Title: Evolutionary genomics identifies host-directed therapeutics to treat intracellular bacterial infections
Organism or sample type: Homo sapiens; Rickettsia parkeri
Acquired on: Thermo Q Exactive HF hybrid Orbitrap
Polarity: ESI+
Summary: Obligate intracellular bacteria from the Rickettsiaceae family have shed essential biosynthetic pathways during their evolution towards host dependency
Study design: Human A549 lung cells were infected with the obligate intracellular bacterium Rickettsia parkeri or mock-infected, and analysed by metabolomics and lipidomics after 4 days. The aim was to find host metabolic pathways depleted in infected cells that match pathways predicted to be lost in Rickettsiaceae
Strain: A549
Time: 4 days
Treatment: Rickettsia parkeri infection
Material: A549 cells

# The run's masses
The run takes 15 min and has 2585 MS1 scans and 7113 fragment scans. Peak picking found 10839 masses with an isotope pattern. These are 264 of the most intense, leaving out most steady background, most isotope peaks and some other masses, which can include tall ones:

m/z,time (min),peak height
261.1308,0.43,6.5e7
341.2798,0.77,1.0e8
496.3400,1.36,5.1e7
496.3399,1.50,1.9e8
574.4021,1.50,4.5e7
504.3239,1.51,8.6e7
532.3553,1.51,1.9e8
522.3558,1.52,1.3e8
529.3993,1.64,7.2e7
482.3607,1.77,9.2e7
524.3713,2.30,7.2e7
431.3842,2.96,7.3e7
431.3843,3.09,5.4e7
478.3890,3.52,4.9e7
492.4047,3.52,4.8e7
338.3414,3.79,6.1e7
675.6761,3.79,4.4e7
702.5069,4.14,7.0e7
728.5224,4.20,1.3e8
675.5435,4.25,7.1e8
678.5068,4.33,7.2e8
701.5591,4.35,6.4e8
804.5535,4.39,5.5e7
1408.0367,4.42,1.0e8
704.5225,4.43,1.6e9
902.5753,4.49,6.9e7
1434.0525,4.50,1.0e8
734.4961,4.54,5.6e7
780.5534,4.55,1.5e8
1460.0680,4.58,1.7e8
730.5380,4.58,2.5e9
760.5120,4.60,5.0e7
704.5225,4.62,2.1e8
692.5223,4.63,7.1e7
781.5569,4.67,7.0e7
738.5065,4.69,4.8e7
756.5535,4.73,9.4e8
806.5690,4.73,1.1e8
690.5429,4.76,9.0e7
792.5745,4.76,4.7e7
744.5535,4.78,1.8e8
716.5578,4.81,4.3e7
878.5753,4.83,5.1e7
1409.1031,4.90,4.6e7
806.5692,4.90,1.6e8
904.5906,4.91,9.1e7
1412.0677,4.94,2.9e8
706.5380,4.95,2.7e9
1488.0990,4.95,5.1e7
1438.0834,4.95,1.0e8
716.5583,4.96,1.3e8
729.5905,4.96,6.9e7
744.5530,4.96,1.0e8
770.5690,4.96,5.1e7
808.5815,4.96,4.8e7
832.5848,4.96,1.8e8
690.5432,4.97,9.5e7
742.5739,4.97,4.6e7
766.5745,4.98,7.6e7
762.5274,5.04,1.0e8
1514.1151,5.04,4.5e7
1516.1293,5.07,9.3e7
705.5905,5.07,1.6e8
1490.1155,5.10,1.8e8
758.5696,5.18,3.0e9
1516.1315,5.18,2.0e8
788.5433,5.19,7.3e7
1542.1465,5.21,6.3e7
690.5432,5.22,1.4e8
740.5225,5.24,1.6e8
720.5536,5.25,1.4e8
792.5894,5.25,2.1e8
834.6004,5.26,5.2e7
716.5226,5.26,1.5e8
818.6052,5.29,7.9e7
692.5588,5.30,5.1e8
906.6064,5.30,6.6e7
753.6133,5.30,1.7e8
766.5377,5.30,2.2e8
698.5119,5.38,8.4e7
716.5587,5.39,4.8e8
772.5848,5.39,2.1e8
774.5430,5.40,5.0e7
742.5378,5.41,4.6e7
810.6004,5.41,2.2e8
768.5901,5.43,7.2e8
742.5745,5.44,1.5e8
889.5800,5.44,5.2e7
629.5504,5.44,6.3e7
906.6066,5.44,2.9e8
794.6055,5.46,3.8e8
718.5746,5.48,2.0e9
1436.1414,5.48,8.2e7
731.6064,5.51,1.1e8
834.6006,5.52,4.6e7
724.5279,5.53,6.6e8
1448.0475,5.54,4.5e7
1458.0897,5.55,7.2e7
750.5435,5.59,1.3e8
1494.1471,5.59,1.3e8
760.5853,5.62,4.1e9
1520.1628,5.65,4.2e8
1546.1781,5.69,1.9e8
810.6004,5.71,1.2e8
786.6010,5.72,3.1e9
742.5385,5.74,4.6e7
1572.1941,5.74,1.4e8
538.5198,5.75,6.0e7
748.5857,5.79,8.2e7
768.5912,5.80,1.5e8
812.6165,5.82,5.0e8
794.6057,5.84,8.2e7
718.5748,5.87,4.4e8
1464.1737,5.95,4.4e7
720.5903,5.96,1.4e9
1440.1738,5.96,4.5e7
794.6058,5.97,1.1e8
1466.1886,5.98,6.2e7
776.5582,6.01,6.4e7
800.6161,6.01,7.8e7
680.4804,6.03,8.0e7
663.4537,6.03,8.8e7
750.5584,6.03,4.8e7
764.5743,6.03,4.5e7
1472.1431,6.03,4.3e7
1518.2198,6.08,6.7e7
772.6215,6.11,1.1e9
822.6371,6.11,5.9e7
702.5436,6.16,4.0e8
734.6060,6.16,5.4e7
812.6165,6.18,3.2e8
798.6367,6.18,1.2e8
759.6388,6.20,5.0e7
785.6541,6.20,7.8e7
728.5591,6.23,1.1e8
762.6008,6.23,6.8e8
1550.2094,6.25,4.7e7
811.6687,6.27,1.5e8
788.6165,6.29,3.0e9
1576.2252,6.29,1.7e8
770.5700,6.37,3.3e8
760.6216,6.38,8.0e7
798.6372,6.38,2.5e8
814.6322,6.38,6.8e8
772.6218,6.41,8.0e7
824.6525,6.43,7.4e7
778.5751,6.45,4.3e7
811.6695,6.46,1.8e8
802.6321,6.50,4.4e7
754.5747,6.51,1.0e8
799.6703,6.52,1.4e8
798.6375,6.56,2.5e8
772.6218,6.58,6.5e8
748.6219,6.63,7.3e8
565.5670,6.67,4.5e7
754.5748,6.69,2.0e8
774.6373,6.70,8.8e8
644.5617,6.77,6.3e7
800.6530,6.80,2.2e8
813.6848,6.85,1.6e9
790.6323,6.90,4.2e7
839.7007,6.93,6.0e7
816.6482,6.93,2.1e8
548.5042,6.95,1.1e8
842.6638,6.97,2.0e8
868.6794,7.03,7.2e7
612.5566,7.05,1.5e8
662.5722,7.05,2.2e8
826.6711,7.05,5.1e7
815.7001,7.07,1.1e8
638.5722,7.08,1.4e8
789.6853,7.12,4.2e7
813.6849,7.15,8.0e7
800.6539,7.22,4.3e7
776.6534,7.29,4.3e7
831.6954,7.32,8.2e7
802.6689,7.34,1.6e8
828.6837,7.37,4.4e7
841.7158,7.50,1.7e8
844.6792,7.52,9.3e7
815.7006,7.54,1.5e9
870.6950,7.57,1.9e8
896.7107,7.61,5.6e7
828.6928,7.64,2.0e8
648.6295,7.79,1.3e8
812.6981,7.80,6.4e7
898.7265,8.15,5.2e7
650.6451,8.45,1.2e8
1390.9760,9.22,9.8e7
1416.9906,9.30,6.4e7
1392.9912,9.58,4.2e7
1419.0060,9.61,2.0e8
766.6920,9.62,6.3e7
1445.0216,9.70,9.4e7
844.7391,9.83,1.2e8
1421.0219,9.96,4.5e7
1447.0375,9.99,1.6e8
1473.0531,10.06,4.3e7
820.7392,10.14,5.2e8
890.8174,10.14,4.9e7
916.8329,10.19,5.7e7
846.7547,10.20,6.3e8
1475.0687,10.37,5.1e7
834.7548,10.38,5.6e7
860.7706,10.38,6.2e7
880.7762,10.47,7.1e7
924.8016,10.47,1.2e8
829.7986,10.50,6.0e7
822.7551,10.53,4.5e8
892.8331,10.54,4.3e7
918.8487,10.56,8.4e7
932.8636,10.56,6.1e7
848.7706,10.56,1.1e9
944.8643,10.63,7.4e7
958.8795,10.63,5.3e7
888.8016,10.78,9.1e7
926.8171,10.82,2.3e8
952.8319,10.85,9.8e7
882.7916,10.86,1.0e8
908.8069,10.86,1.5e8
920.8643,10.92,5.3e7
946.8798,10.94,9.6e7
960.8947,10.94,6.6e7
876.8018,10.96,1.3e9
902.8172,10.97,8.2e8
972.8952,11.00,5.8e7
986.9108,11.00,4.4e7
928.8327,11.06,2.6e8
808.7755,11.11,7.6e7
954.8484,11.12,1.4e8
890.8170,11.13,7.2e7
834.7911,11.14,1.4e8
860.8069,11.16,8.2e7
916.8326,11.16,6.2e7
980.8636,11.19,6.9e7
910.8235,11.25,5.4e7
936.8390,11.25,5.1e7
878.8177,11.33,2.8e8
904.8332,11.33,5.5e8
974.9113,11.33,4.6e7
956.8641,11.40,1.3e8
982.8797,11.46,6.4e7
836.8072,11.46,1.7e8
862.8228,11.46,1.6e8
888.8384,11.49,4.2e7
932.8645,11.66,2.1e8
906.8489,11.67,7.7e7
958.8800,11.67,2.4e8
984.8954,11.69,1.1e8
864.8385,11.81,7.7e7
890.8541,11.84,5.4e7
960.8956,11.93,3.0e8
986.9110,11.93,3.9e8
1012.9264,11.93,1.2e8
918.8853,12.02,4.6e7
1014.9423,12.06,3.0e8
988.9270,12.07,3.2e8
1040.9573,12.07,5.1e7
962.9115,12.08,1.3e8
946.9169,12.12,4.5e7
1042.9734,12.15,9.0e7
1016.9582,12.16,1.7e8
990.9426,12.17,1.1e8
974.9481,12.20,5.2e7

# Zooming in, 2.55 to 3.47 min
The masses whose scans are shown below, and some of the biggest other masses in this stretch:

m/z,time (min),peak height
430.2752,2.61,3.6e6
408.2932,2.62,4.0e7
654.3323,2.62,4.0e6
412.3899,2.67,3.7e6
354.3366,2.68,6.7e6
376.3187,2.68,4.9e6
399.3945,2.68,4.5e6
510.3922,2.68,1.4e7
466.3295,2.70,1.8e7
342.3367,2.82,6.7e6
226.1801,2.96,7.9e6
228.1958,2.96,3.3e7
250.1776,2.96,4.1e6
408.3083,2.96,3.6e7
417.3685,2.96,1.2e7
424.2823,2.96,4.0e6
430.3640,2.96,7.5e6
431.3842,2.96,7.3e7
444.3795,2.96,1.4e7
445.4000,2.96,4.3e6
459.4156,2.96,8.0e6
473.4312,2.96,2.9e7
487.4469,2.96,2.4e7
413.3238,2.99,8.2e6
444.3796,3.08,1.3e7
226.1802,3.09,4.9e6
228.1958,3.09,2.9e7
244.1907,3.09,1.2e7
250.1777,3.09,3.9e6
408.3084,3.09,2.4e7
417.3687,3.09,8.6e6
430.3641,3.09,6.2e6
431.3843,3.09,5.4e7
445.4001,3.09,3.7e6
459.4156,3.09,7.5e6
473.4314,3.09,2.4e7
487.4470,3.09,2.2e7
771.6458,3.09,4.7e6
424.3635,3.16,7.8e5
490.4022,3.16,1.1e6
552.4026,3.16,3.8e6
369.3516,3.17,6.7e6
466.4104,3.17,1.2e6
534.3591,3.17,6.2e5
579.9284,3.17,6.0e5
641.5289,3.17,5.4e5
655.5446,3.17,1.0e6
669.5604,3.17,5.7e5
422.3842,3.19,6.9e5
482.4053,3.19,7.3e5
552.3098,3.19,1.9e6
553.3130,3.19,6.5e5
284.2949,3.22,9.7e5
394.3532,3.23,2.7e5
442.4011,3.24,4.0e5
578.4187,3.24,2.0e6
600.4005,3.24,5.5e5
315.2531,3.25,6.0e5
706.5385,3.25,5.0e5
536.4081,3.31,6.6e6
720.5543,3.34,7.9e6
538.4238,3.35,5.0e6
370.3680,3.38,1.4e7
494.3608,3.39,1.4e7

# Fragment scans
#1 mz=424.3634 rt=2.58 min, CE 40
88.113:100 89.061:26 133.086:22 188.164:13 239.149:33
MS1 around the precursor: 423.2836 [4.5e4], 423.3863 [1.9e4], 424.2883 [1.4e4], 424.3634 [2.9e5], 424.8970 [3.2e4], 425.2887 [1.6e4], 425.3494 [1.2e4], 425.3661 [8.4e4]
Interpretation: Composition C22H50NO6+; not identified further. Class: Organooxygen compounds.

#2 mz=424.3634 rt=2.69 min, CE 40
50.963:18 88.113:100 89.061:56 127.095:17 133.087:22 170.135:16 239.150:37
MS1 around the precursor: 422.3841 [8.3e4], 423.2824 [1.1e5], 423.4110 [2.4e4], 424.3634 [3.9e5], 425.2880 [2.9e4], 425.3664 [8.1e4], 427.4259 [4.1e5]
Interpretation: Composition C22H50NO6+; not identified further. Class: Organooxygen compounds.
Peak formulas, by exact mass:
239.150 C10H23O6+

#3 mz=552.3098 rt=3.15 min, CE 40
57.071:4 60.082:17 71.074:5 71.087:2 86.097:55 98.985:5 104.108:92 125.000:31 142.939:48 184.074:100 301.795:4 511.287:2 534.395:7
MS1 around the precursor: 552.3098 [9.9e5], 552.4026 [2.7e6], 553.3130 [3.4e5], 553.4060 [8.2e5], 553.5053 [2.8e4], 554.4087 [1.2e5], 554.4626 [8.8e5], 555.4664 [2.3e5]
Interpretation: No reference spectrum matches. Formula candidates: C29H47NO7P+, score 0.24. Fragments with one fitting formula: 104.108 C5H14NO+, 86.097 C5H12N+, 60.082 C3H10N+. Often a marker: 104.108 (choline); isomers are possible. The spectrum may be mixed.

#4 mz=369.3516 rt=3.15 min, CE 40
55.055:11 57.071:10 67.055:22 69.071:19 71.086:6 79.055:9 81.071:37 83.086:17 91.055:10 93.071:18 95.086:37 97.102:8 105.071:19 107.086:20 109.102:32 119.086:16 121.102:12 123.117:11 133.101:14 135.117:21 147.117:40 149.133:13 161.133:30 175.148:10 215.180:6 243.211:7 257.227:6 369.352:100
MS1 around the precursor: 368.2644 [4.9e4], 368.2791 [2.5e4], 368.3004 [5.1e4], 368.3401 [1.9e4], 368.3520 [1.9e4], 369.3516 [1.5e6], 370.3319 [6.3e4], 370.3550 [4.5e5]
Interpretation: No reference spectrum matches. No formula scored well. Fragments with one fitting formula: 135.117 C10H15+, 133.101 C10H13+, 123.117 C9H15+, 121.102 C9H13+, 119.086 C9H11+, 109.102 C8H13+, 107.086 C8H11+, 105.071 C8H9+, 97.102 C7H13+, 95.086 C7H11+, 93.071 C7H9+, 91.055 C7H7+, 83.086 C6H11+, 81.071 C6H9+, 79.055 C6H7+, 71.086 C5H11+, 69.071 C5H9+, 67.055 C5H7+, 55.055 C4H7+. Often a marker: 91.055 (benzyl or tropylium); isomers are possible.

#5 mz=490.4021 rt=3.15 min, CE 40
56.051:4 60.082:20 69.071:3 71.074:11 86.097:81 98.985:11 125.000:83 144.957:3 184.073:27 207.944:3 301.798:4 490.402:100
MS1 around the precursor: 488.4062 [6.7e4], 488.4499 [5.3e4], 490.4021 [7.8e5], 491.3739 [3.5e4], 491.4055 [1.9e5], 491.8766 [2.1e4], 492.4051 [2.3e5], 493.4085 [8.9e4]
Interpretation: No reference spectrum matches. No formula scored well. Fragments with one fitting formula: 86.097 C5H12N+, 60.082 C3H10N+.

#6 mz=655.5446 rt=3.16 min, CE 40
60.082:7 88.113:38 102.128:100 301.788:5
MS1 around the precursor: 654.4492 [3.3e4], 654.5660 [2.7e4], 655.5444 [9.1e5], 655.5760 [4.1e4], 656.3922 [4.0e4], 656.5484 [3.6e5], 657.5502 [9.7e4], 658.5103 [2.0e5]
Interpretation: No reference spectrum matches. Formula candidates: C38H75N2O4S+, score 0.12. Fragments with one fitting formula: 102.128 C6H16N+, 88.113 C5H14N+, 60.082 C3H10N+.

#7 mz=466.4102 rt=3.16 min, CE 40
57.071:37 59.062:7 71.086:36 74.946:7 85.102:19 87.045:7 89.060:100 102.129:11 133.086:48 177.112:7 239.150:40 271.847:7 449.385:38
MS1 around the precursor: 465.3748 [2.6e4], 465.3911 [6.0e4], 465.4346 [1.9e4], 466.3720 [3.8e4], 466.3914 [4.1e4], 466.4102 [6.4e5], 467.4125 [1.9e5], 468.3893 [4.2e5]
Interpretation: Tentatively CCCCCCCCCCCCCCCOCCOCCOCCOCCOCCO or a related isomer (C25H52O6, [M+NH4]+). Class: Organooxygen compounds.
Peak formulas, by exact mass:
57.071 C4H9+
71.086 C5H11+
85.102 C6H13+
87.045 C4H7O2+
239.150 C10H23O6+
449.385 C25H53O6+

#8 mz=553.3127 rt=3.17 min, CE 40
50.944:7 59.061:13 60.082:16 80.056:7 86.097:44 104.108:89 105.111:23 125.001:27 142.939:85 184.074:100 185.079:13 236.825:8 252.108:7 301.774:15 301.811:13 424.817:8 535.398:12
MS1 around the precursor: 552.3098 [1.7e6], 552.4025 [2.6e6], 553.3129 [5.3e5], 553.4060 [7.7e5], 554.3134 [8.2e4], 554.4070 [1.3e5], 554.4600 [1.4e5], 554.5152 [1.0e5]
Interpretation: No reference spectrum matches. No formula scored well. Fragments with one fitting formula: 104.108 C5H14NO+, 86.097 C5H12N+, 60.082 C3H10N+, 59.061 C2H7N2+. Often a marker: 104.108 (choline); isomers are possible. The spectrum may be mixed.

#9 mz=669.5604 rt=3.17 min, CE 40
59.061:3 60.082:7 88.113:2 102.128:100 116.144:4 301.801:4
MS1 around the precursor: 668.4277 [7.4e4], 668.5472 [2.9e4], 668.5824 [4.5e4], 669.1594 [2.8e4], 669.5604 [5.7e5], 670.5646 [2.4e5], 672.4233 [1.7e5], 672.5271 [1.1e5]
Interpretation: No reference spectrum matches. No formula scored well. Fragments with one fitting formula: 102.128 C6H16N+, 60.082 C3H10N+.

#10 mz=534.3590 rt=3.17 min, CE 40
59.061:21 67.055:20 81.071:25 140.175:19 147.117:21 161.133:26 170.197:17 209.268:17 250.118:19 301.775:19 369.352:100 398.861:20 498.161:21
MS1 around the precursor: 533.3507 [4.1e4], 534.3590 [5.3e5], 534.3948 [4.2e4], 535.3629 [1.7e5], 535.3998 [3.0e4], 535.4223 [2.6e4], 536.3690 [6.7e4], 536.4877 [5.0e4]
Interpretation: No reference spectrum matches. No formula scored well. Fragments with one fitting formula: 161.133 C12H17+, 81.071 C6H9+.

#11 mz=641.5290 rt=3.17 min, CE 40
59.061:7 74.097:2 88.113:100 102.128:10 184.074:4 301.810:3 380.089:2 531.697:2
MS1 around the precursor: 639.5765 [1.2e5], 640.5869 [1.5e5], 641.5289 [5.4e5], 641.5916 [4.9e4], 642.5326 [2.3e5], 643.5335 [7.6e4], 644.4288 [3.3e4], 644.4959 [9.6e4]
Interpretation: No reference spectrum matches. No formula scored well. Fragments with one fitting formula: 102.128 C6H16N+, 88.113 C5H14N+.

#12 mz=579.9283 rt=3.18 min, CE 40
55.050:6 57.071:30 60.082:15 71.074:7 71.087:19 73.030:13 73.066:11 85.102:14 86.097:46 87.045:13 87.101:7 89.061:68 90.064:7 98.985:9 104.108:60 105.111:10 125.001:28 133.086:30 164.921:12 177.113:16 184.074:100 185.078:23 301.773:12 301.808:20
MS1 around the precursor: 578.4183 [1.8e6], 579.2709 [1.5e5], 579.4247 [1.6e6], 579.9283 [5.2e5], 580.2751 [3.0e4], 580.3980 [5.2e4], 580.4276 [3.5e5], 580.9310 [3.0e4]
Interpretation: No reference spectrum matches. No formula scored well. Fragments with one fitting formula: 133.086 C6H13O3+, 104.108 C5H14NO+, 89.061 C4H9O2+, 87.045 C4H7O2+, 86.097 C5H12N+, 73.066 C4H9O+. Often a marker: 133.086 (polyethylene glycol unit), 104.108 (choline), 89.061 (polyethylene glycol unit); isomers are possible.

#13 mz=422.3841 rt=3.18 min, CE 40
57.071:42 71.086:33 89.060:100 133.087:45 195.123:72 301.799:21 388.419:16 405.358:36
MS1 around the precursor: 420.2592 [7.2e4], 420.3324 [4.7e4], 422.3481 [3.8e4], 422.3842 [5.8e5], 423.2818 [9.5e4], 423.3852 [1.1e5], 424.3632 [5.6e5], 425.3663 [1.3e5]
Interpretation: Tentatively 2-[2-[2-(2-pentadecoxyethoxy)ethoxy]ethoxy]ethanol, CCCCCCCCCCCCCCCOCCOCCOCCOCCO or a related isomer (C23H48O5, [M+NH4]+). Class: Organooxygen compounds.
Peak formulas, by exact mass:
57.071 C4H9+
71.086 C5H11+
195.123 C8H19O5+

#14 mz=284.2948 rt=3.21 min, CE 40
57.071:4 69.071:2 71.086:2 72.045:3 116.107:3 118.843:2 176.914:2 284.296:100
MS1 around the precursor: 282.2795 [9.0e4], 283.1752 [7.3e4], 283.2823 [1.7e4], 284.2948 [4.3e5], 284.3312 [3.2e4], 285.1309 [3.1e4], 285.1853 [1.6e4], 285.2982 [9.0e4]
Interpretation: Tentatively N,N-dimethylhexadecanamide, CCCCCCCCCCCCCCCC(=O)N(C)C or a related isomer (C18H37NO, [M+H]+). Class: Fatty Acyls.
Peak formulas, by exact mass:
57.071 C4H9+
69.071 C5H9+
71.086 C5H11+
72.045 C3H6NO+
116.107 C6H14NO+
284.296 C18H38NO+ (precursor)

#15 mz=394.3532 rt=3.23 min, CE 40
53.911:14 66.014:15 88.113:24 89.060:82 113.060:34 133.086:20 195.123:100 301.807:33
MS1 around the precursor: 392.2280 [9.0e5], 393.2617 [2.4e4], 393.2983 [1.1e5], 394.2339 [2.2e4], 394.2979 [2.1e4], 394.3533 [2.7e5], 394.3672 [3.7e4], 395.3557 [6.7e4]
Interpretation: Composition C21H48NO5+; not identified further. This scan alone may not settle the call.

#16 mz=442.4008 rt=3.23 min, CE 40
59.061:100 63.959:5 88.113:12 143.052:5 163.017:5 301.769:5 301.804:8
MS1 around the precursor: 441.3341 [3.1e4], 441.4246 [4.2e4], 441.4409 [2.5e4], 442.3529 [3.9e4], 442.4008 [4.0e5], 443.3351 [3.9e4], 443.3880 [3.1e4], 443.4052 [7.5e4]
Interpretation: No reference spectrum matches. Formula candidates: C25H52N3O3+, score 0.65. Top candidate: [M+H]+ of C25H51N3O3. Assuming C25H52N3O3+: assigned ions: 88.113 C5H14N+, 59.061 C2H7N2+.

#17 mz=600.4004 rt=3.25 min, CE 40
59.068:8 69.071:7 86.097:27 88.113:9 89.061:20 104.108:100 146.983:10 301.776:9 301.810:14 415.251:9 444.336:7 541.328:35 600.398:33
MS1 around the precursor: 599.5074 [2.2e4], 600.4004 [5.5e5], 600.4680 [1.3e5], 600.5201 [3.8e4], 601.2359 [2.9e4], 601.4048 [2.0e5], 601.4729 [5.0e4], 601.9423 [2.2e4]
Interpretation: C30H60NNaO7P+; most likely C30H60NO7P as [M+Na]+. No structure assigned. Class: Glycerophospholipids.
Peak formulas, by exact mass:
69.071 C5H9+
86.097 C5H12N+
88.113 C5H14N+
104.108 C5H14NO+
146.983 C2H5NaO4P+
600.398 C30H60NNaO7P+ (precursor)

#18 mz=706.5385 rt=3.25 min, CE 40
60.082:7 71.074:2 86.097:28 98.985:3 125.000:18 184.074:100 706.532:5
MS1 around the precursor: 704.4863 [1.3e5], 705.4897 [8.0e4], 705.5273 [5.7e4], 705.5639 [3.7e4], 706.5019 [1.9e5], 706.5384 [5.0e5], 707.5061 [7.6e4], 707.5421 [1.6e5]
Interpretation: phosphatidylcholine; PC 30:0; C38H76NO8P; [M+H]+.
Peak formulas, by exact mass:
60.082 C3H10N+
86.097 C5H12N+
125.000 C2H6O4P+
184.074 C5H15NO4P+

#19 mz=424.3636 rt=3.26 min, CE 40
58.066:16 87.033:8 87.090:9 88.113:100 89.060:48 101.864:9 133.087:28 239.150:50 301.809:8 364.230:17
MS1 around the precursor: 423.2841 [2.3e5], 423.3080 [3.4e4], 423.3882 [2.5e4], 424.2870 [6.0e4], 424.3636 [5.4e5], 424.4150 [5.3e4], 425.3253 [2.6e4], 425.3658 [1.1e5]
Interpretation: Best ion formula, uncertain: C22H50NO6+. Class: Organooxygen compounds.
Peak formulas, by exact mass:
239.150 C10H23O6+

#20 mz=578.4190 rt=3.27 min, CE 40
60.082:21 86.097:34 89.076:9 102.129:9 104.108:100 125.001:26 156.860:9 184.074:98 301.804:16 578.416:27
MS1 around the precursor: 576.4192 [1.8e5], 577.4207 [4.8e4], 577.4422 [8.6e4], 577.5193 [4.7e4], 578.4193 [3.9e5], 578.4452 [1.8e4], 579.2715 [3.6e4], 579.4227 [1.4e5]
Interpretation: Elutes with scan 17, and together they fit one molecule, C30H60NO7P, as [M+Na]+ there and [M+H]+ here. Lipid: LPC 22:1 (C30H60NO7P, [M+H]+). Double-bond position and branching are not determined.
Peak formulas, by exact mass:
60.082 C3H10N+
86.097 C5H12N+
102.129 C6H16N+
104.108 C5H14NO+
125.001 C2H6O4P+
184.074 C5H15NO4P+
578.416 C30H61NO7P+ (precursor)

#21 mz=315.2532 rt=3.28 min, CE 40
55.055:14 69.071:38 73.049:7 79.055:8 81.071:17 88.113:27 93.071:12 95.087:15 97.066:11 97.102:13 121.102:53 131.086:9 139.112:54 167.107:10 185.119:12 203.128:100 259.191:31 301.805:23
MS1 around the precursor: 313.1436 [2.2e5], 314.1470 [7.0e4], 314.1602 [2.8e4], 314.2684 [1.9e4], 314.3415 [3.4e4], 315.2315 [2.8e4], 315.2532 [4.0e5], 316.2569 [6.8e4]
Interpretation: Tentatively Dibutyl sebacate, CCCCOC(=O)CCCCCCCCC(=O)OCCCC (C18H34O4, [M+H]+). Class: Fatty Acyls.
Peak formulas, by exact mass:
55.055 C4H7+
69.071 C5H9+
79.055 C6H7+
81.071 C6H9+
93.071 C7H9+
95.087 C7H11+
97.066 C6H9O+
97.102 C7H13+
121.102 C9H13+
131.086 C10H11+
139.112 C9H15O+
167.107 C10H15O2+
185.119 C10H17O3+
259.191 C14H27O4+
Possible structures for C18H34O4 [M+H]+ (probability):
Dibutyl sebacate, CCCCOC(=O)CCCCCCCCC(=O)OCCCC 0.69
1-O-butyl 10-O-(2-methylpropyl) decanedioate, CCCCOC(=O)CCCCCCCCC(=O)OCC(C)C 0.04
something else 0.27

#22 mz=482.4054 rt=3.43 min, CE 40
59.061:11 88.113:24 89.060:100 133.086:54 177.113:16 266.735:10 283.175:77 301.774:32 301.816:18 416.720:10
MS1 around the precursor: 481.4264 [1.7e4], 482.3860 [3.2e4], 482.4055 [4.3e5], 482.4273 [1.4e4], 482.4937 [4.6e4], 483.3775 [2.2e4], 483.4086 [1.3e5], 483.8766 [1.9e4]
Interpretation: Composition C25H56NO7+; not identified further. Class: Organooxygen compounds. This scan alone may not settle the call.

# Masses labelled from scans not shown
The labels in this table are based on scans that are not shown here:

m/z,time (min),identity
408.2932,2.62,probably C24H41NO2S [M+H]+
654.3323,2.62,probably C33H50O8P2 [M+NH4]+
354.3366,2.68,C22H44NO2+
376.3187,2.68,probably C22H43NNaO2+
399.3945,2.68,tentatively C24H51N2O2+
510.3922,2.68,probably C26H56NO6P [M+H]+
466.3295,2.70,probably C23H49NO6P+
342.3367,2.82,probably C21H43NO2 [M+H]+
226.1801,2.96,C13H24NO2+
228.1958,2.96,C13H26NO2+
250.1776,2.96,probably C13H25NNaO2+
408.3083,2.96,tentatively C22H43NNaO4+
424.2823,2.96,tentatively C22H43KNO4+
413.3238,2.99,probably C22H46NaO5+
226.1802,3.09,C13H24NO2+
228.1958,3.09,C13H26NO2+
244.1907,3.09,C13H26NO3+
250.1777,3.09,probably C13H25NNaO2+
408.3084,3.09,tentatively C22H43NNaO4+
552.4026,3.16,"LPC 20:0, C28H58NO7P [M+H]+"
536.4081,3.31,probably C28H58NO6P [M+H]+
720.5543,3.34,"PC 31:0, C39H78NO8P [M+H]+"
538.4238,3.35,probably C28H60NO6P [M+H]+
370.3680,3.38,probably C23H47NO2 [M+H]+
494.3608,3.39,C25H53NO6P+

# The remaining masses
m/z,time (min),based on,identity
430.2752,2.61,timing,probably [M+Na]+ of the molecule that gives 408.2932 (C24H41NO2S)
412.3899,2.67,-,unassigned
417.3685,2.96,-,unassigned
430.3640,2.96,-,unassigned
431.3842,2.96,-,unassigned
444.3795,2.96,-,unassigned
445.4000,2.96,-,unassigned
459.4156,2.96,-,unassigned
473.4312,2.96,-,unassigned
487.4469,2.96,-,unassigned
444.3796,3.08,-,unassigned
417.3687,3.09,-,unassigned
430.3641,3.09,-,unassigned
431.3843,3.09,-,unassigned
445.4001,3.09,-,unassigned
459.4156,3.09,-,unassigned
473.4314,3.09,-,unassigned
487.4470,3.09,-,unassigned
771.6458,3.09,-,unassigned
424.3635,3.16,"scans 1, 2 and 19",C22H50NO6+
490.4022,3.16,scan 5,unassigned
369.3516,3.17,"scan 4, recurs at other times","unassigned (perhaps background, or a peak's tail)"
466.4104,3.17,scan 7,"tentatively CCCCCCCCCCCCCCCOCCOCCOCCOCCOCCO or an isomer, C25H52O6 [M+NH4]+, usually a lab contaminant"
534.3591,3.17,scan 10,unassigned
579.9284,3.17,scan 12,unassigned
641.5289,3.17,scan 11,unassigned
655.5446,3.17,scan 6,unassigned
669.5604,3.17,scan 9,unassigned
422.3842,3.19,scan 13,"tentatively 2-[2-[2-(2-pentadecoxyethoxy)ethoxy]ethoxy]ethanol or an isomer, C23H48O5 [M+NH4]+, usually a lab contaminant"
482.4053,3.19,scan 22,probably C25H56NO7+
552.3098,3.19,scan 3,unassigned
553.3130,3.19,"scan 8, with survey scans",probably an isotope peak of 552.3098
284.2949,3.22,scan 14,"tentatively N,N-dimethylhexadecanamide or an isomer, C18H37NO [M+H]+, usually a lab contaminant"
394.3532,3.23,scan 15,probably C21H48NO5+
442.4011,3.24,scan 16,unassigned
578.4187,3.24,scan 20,"LPC 22:1, C30H60NO7P [M+H]+"
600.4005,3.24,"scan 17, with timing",probably [M+Na]+ of the molecule that gives 578.4187 (LPC 22:1)
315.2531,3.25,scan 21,"tentatively Dibutyl sebacate, C18H34O4 [M+H]+, usually a lab contaminant"
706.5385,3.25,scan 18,"PC 30:0, C38H76NO8P [M+H]+"

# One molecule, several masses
- At 2.62 min, 2 masses probably come from one molecule, C24H41NO2S: 408.2932 [M+H]+ and 430.2752 [M+Na]+.
- At 3.24 min, 2 masses probably come from one molecule, LPC 22:1 (C30H60NO7P): 578.4187 [M+H]+ and 600.4005 [M+Na]+.